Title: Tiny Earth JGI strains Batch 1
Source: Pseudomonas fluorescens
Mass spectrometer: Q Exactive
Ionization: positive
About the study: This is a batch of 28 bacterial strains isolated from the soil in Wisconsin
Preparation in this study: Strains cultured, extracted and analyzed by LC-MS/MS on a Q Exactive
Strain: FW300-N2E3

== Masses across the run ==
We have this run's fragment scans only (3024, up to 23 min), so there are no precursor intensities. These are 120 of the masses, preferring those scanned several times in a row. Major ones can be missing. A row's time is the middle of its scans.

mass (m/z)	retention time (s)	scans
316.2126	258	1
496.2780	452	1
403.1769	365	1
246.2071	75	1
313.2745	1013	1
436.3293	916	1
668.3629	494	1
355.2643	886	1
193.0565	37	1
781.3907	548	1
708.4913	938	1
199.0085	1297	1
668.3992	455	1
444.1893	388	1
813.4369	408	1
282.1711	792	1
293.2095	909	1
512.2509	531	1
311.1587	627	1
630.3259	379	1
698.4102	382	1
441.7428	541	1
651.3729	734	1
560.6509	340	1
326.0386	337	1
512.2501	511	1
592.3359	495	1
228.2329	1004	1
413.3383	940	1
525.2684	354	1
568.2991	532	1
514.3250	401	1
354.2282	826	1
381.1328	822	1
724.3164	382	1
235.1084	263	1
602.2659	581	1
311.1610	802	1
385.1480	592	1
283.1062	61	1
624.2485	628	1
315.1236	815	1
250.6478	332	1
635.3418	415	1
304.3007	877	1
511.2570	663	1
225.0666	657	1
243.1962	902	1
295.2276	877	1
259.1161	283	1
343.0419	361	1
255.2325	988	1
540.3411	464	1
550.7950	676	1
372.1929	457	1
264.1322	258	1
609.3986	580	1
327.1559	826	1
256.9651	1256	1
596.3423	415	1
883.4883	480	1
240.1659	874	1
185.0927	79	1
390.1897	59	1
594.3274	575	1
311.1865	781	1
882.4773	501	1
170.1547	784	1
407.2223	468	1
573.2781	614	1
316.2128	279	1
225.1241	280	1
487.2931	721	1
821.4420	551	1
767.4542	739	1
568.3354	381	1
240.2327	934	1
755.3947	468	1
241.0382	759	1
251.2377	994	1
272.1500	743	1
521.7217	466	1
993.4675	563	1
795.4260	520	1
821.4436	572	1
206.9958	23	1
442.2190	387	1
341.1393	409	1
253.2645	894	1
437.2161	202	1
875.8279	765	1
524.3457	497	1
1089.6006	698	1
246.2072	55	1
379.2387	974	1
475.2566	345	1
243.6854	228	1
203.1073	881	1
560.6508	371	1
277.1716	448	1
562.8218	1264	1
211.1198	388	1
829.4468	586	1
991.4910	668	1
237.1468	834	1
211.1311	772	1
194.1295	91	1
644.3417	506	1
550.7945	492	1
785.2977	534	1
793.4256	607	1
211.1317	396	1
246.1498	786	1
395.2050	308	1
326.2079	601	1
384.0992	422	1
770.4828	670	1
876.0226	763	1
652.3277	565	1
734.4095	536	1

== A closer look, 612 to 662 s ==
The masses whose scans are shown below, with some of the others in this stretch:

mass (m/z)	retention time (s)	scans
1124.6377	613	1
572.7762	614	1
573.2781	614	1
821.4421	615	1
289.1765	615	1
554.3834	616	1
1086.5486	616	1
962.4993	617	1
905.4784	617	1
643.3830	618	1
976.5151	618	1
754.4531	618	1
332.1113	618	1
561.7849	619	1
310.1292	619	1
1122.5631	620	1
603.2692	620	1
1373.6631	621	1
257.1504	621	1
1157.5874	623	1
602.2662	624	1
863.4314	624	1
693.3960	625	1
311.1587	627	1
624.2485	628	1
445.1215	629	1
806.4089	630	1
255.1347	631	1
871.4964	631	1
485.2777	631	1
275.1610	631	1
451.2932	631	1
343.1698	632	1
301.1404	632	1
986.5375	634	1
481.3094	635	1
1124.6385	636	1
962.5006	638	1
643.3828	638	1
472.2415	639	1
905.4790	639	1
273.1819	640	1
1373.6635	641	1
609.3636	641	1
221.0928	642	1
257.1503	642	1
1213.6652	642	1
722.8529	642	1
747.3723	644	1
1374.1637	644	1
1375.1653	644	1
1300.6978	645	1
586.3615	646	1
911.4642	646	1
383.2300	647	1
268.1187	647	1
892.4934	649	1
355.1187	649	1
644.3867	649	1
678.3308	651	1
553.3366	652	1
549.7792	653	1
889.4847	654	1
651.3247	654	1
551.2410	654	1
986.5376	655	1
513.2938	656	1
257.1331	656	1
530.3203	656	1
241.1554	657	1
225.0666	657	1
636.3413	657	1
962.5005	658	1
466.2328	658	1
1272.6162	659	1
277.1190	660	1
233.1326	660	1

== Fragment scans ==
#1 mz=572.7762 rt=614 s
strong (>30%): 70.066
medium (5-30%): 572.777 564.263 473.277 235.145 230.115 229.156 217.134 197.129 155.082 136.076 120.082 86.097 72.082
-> Fragments with one fitting formula: 155.082 C7H11N2O2+, 136.076 C8H10NO+, 120.082 C8H10N+, 86.097 C5H12N+. Often a marker: 136.076 (tyrosine immonium), 120.082 (phenylalanine immonium), 86.097 (leucine or isoleucine immonium); isomers are possible.

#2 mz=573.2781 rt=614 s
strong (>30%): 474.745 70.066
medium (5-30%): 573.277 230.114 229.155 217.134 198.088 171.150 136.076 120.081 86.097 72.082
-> Fragments with one fitting formula: 171.150 C9H19N2O+, 136.076 C8H10NO+, 120.081 C8H10N+, 86.097 C5H12N+. Often a marker: 136.076 (tyrosine immonium); isomers are possible.

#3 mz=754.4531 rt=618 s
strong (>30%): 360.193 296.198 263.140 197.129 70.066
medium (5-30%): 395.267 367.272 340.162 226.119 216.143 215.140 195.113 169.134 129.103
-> Ion C39H60N7O8+, likely [M+H]+ of C39H59N7O8; structure open. This scan alone may not settle the call.
Candidates for C39H59N7O8 [M+H]+, with the chance of each:
- 0.07 CC(C)C(NC(=O)C1CCCN1)C(=O)NC(C(=O)NC(C(=O)N1CCCC1C(=O)N1CCCC1C(=O)NC(Cc1ccccc1)C(=O)O)C(C)C)C(C)C (in silico)
- 0.03 CC(C)C(N)C(=O)N1CCCC1C(=O)NC(C(=O)NC(C(=O)N1CCCC1C(=O)N1CCCC1C(=O)NC(Cc1ccccc1)C(=O)O)C(C)C)C(C)C (in silico)
- 0.90 not listed

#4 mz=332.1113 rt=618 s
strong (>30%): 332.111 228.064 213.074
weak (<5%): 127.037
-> Assigned product ions: 228.064 C11H11NNaO3+, 213.074 C8H14NaO5+, 127.037 C4H8NaO3+. Ion C15H19NNaO6+, likely [M+Na]+ of C15H19NO6; structure open.

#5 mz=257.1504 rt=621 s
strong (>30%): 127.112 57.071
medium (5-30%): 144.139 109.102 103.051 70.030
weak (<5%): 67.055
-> Fragments: 144.139 C8H18NO+, 127.112 C8H15O+, 109.102 C8H13+, 103.051 C3H7N2O2+, 70.030 C3H4NO+, 57.071 C4H9+. Ion C12H21N2O4+, likely [M+H]+ of C12H20N2O4; structure open.
Candidates for C12H20N2O4 [M+H]+, with the chance of each:
- 0.13 CCCCCCCC(=O)NC1CC(=O)N(O)C1=O (in silico)
- 0.87 not listed

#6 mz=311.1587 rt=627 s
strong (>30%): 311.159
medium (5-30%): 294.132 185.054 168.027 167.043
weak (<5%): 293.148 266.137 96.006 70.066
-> Assigned ions: 294.132 C13H21NNaO5+, 167.043 C5H8N2NaO3+. Ion C13H24N2NaO5+, likely [M+Na]+ of C13H24N2O5; structure open. Class: Carboxylic acids and derivatives.

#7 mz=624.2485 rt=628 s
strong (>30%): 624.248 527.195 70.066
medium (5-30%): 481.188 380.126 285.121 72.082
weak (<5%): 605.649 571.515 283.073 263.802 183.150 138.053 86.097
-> Assigned product ions: 527.195 C24H32N4NaO6S+, 183.150 C10H19N2O+, 138.053 C5H9NNaO2+, 86.097 C5H12N+, 72.082 C4H10N+, 70.066 C4H8N+. Ion C29H39N5NaO7S+, likely [M+Na]+ of C29H39N5O7S; structure open.
Candidates for C29H39N5O7S [M+Na]+, with the chance of each:
- 0.16 CSCCC(NC(=O)C1CCC(=O)N1)C(=O)N1CCCC1C(=O)NC(Cc1ccccc1)C(=O)N1CCCC1C(=O)O (in silico)
- 0.84 not listed

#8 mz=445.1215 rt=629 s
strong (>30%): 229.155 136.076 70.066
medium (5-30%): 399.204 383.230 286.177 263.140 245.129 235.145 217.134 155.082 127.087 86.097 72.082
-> Fragments with one fitting formula: 155.082 C7H11N2O2+, 136.076 C8H10NO+, 127.087 C6H11N2O+, 86.097 C5H12N+. Often a marker: 136.076 (tyrosine immonium); isomers are possible.

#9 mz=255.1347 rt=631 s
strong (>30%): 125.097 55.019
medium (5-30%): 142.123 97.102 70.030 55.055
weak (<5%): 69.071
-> Fragment formulas: 125.097 C8H13O+, 55.055 C4H7+, 55.019 C3H3O+. Ion C12H19N2O4+, likely [M+H]+ of C12H18N2O4; structure open.

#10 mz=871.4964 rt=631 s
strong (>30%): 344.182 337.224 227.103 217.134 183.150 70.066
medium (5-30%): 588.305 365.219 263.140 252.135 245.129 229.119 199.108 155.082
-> Assigned ions: 344.182 C15H26N3O6+, 217.134 C13H17N2O+, 70.066 C4H8N+. Ion C43H67N8O11+, likely [M+H]+ of C43H66N8O11; structure open.

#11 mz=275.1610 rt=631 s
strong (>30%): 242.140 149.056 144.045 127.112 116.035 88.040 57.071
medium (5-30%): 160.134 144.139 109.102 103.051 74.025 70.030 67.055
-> Fragment formulas: 149.056 C4H9N2O4+, 144.045 C9H6NO+, 127.112 C8H15O+, 116.035 C4H6NO3+, 88.040 C3H6NO2+, 57.071 C4H9+. Ion C12H23N2O5+, likely [M+H]+ of C12H22N2O5; structure open.
Candidates for C12H22N2O5 [M+H]+, with the chance of each:
- 0.12 CCCCCCCC(=O)NC(CC(=O)NO)C(=O)O (in silico)
- 0.88 not listed

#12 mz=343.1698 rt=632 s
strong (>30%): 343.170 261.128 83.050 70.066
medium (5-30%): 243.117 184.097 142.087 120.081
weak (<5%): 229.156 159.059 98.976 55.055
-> Assigned product ions: 261.128 C11H21N2O3S+, 83.050 C5H7O+, 70.066 C4H8N+. Ion formula probably C16H27N2O4S+.

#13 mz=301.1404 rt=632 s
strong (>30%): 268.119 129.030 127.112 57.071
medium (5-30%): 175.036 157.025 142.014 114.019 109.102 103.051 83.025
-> Assigned ions: 129.030 C4H5N2O3+, 57.071 C4H9+. Ion formula probably C13H21N2O6+.

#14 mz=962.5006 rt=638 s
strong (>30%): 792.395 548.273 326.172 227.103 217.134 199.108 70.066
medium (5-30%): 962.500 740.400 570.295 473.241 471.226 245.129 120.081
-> Assigned product ions: 326.172 C15H24N3O5+, 227.103 C10H15N2O4+, 70.066 C4H8N+. Ion C48H68N9O12+, likely [M+H]+ of C48H67N9O12; structure open.

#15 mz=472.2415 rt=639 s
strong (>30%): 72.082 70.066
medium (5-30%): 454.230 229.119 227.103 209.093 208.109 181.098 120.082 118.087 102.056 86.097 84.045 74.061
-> Assigned ions: 208.109 C10H14N3O2+, 72.082 C4H10N+, 70.066 C4H8N+. Ion C20H34N5O8+, likely [M+H]+ of C20H33N5O8; structure open.

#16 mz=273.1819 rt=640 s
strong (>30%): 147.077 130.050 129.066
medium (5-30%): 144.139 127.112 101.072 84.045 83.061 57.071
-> Assigned ions: 147.077 C5H11N2O3+, 130.050 C5H8NO3+, 129.066 C5H9N2O2+, 84.045 C4H6NO+, 83.061 C4H7N2+, 57.071 C4H9+. Level 2: C13H24N2O4 | [M+H]+ | CCCCCCCC(=O)NC(CCC(N)=O)C(=O)O

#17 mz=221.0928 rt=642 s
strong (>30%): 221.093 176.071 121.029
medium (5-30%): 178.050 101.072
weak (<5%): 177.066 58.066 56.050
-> Assigned product ions: 176.071 C10H10NO2+, 121.029 C7H5O2+. Ion C11H13N2O3+, likely [M+H]+ of C11H12N2O3; structure open.
Candidates for C11H12N2O3 [M+H]+, with the chance of each:
- 0.48 CC1OC(c2ccccc2O)=NC1C(N)=O
- 0.05 CC1N=C(O)C1NC(=O)c1ccccc1O (in silico)
- 0.47 not listed

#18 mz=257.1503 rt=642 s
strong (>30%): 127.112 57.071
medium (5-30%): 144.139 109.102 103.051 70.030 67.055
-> Assigned product ions: 127.112 C8H15O+, 103.051 C3H7N2O2+, 57.071 C4H9+. Ion C12H21N2O4+, likely [M+H]+ of C12H20N2O4; structure open. Class: Carboxylic acids and derivatives.
Candidates for C12H20N2O4 [M+H]+, with the chance of each:
- 0.13 CCCCCCCC(=O)NC1CC(=O)N(O)C1=O (in silico)
- 0.87 not listed

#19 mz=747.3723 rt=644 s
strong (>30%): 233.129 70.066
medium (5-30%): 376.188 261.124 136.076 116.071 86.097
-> Fragments: 233.129 C13H17N2O2+, 86.097 C5H12N+, 70.066 C4H8N+. Ion formula C39H51N6O9+; adduct and structure open.

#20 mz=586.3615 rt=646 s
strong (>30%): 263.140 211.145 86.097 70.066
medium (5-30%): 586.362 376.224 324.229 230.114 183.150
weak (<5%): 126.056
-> Ion C31H48N5O6+, likely [M+H]+ of C31H47N5O6; structure open.
Candidates for C31H47N5O6 [M+H]+, with the chance of each:
- 0.27 CC(C)CC(N)C(=O)N1CCCC1C(=O)NC(CC(C)C)C(=O)N1CCCC1C(=O)NC(Cc1ccccc1)C(=O)O
- 0.06 CCC(C)C(NC(=O)C1CCCN1C(=O)C(N)CC(C)C)C(=O)N1CCCC1C(=O)NC(Cc1ccccc1)C(=O)O (in silico)
- 0.03 CCC(C)C(N)C(=O)N1CCCC1C(=O)NC(CC(C)C)C(=O)N1CCCC1C(=O)NC(Cc1ccccc1)C(=O)O (in silico)
- 0.64 not listed

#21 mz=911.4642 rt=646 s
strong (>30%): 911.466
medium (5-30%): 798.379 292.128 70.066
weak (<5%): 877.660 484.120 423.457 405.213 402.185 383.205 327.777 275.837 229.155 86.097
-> Ion C46H64N8NaO10+, likely [M+Na]+ of C46H64N8O10; structure open. Another ion of the same compound would help confirm this.

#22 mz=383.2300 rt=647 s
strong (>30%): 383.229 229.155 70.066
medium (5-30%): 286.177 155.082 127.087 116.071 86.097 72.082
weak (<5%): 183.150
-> Assigned product ions: 229.155 C11H21N2O3+, 127.087 C6H11N2O+, 116.071 C5H10NO2+, 70.066 C4H8N+. Ion C18H31N4O5+, likely [M+H]+ of C18H30N4O5; structure open.
Candidates for C18H30N4O5 [M+H]+, with the chance of each:
- 0.13 CCC(C)C(NC(=O)C1CCCN1C(=O)CNC(=O)C1CCCN1)C(=O)O (in silico)
- 0.05 CC(C)CC(NC(=O)C1CCCN1C(=O)CNC(=O)C1CCCN1)C(=O)O (in silico)
- 0.82 not listed

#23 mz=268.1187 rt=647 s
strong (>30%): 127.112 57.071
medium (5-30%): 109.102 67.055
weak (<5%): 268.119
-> Fragments: 127.112 C8H15O+, 57.071 C4H9+. Ion formula probably C13H18NO5+.

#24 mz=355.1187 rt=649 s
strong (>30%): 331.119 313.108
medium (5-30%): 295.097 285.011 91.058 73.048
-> Assigned product ions: 313.108 C18H17O5+, 295.097 C18H15O4+. Ion formula probably C20H19O6+.

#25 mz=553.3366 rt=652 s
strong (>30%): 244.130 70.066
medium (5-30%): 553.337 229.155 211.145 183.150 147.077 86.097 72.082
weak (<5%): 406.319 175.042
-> Assigned ions: 244.130 C10H18N3O4+, 147.077 C5H11N2O3+, 86.097 C5H12N+, 70.066 C4H8N+. [M+H]+ of C26H44N6O7; a weak lead is CC(C)CC(N)C(=O)N1CCCC1C(=O)NC(C(=O)N1CCCC1C(=O)NC(CCC(N)=O)C(=O)O)C(C)C or something close to it.
Candidates for C26H44N6O7 [M+H]+, with the chance of each:
- 0.32 CC(C)CC(N)C(=O)N1CCCC1C(=O)NC(C(=O)N1CCCC1C(=O)NC(CCC(N)=O)C(=O)O)C(C)C
- 0.68 not listed

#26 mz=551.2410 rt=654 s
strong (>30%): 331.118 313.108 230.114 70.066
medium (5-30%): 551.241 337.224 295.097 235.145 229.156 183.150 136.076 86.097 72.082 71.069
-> Fragments with one fitting formula: 136.076 C8H10NO+, 86.097 C5H12N+.

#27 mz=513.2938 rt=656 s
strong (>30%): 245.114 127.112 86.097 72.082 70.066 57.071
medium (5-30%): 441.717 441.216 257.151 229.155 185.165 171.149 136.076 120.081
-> Fragments with one fitting formula: 171.149 C9H19N2O+, 136.076 C8H10NO+, 127.112 C8H15O+, 120.081 C8H10N+, 86.097 C5H12N+. Often a marker: 86.097 (leucine or isoleucine immonium); isomers are possible.

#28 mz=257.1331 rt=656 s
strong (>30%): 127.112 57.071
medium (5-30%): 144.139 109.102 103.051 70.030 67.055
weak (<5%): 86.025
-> Fragments with one fitting formula: 144.139 C8H18NO+, 127.112 C8H15O+, 109.102 C8H13+, 103.051 C3H7N2O2+.

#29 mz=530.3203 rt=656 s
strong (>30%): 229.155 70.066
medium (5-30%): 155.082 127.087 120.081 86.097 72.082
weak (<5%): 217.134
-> Fragments with one fitting formula: 155.082 C7H11N2O2+, 127.087 C6H11N2O+, 120.081 C8H10N+, 86.097 C5H12N+, 72.082 C4H10N+. Often a marker: 120.081 (phenylalanine immonium); isomers are possible.

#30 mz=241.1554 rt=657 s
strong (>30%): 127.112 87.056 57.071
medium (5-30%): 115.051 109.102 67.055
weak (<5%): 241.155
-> Assigned ions: 127.112 C8H15O+, 87.056 C3H7N2O+, 57.071 C4H9+. Ion C12H21N2O3+, likely [M+H]+ of C12H20N2O3; structure open.
Candidates for C12H20N2O3 [M+H]+, with the chance of each:
- 0.14 CCCCCCCC(=O)NC1CC(=O)NC1=O (in silico)
- 0.86 not listed

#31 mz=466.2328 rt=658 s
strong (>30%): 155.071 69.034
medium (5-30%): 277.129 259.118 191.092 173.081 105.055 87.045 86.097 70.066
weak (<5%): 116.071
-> Fragments with one fitting formula: 173.081 C8H13O4+, 155.071 C8H11O3+, 105.055 C4H9O3+, 87.045 C4H7O2+, 86.097 C5H12N+.

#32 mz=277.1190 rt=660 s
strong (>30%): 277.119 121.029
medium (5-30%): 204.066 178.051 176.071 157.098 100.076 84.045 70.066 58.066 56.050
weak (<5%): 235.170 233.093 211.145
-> Fragment formulas: 157.098 C7H13N2O2+, 121.029 C7H5O2+, 100.076 C5H10NO+. Ion formula C14H17N2O4+; adduct and structure open.

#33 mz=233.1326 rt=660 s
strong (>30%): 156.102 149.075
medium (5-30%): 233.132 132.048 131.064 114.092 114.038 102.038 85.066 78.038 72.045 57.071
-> Assigned product ions: 156.102 C8H14NO2+, 149.075 C5H13N2OS+, 57.071 C4H9+. Ion formula C10H21N2O2S+; adduct and structure open.

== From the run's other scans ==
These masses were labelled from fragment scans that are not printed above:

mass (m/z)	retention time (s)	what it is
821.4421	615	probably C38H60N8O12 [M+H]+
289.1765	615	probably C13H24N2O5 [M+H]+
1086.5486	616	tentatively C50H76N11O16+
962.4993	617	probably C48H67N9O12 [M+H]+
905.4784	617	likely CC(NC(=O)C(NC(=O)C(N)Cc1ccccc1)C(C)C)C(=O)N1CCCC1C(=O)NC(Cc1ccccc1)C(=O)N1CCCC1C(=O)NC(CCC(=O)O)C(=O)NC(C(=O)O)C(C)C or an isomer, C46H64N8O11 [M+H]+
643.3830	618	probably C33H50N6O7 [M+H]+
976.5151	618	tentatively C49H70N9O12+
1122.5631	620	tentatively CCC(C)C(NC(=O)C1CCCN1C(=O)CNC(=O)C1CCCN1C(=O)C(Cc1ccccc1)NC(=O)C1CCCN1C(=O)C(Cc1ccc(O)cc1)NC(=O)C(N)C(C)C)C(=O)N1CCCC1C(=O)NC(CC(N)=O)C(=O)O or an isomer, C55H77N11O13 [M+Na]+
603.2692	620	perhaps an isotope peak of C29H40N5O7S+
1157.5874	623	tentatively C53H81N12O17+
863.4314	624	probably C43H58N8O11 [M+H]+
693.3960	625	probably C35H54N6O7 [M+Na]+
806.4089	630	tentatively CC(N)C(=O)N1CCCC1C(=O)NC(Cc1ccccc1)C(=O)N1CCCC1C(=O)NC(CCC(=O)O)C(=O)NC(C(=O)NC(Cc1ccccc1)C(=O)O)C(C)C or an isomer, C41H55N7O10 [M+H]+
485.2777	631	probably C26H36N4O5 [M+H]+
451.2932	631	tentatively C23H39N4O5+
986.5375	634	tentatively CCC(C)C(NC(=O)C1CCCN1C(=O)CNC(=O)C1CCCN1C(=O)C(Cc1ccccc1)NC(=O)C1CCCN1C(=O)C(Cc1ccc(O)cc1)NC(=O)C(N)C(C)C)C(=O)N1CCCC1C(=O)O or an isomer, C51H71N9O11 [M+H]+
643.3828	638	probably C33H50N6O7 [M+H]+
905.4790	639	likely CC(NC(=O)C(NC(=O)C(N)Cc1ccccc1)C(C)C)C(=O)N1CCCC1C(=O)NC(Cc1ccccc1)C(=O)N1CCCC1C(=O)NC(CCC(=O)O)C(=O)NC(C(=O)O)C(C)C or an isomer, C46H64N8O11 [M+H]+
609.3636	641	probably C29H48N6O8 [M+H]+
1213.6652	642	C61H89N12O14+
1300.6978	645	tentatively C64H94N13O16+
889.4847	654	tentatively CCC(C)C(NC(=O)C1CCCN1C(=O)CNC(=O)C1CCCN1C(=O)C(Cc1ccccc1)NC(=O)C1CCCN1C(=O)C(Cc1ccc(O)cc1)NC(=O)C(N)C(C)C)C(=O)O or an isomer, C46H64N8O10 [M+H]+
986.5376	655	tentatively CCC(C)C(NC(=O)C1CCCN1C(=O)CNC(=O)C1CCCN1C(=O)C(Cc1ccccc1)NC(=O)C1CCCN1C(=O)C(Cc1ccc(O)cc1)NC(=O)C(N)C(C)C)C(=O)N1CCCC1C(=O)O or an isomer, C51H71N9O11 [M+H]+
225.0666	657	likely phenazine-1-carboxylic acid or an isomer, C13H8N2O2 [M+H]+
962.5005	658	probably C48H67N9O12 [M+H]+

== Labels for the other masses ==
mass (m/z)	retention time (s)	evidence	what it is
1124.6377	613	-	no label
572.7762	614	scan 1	no label
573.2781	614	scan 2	no label
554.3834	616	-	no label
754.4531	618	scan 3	probably C39H59N7O8 [M+H]+
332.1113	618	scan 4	probably C15H19NO6 [M+Na]+
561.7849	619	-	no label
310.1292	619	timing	probably [M+H]+ of the molecule that gives 332.1113 (C15H19NO6)
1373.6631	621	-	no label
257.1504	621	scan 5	probably C12H20N2O4 [M+H]+
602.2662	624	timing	probably [M+H]+ of the molecule that gives 624.2485 (C29H39N5O7S)
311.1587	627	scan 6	probably C13H24N2O5 [M+Na]+
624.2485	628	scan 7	probably C29H39N5O7S [M+Na]+
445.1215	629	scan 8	no label
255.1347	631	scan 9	probably C12H18N2O4 [M+H]+
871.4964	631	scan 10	probably C43H66N8O11 [M+H]+
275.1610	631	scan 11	probably C12H22N2O5 [M+H]+
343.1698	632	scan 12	tentatively C16H27N2O4S+
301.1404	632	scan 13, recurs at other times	tentatively C13H21N2O6+ (perhaps background, or a peak's tail)
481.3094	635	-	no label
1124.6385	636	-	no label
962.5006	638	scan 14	probably C48H67N9O12 [M+H]+
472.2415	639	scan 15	probably C20H33N5O8 [M+H]+
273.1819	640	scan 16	putatively CCCCCCCC(=O)NC(CCC(N)=O)C(=O)O, C13H24N2O4 [M+H]+
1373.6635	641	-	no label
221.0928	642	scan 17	probably C11H12N2O3 [M+H]+
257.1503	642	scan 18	probably C12H20N2O4 [M+H]+
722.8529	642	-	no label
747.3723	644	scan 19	C39H51N6O9+
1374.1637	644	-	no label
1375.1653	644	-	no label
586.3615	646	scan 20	probably C31H47N5O6 [M+H]+
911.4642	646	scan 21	probably C46H64N8O10 [M+Na]+
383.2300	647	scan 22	probably C18H30N4O5 [M+H]+
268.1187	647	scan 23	tentatively C13H18NO5+
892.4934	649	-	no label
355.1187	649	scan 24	tentatively C20H19O6+
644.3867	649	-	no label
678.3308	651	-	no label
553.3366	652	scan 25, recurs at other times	tentatively CC(C)CC(N)C(=O)N1CCCC1C(=O)NC(C(=O)N1CCCC1C(=O)NC(CCC(N)=O)C(=O)O)C(C)C or an isomer, C26H44N6O7 [M+H]+ (perhaps background, or a peak's tail)
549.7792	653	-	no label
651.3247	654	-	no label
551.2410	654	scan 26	no label
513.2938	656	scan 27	no label
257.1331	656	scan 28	no label
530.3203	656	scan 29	no label
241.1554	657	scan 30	probably C12H20N2O3 [M+H]+
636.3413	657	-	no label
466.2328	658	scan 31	no label
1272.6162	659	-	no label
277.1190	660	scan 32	C14H17N2O4+
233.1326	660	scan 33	C10H21N2O2S+

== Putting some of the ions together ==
- At 618 s, 2 masses probably come from one molecule, C15H19NO6: 332.1113 [M+Na]+ and 310.1292 [M+H]+.
- At 628 s, 2 masses probably come from one molecule, C29H39N5O7S: 624.2485 [M+Na]+ and 602.2662 [M+H]+.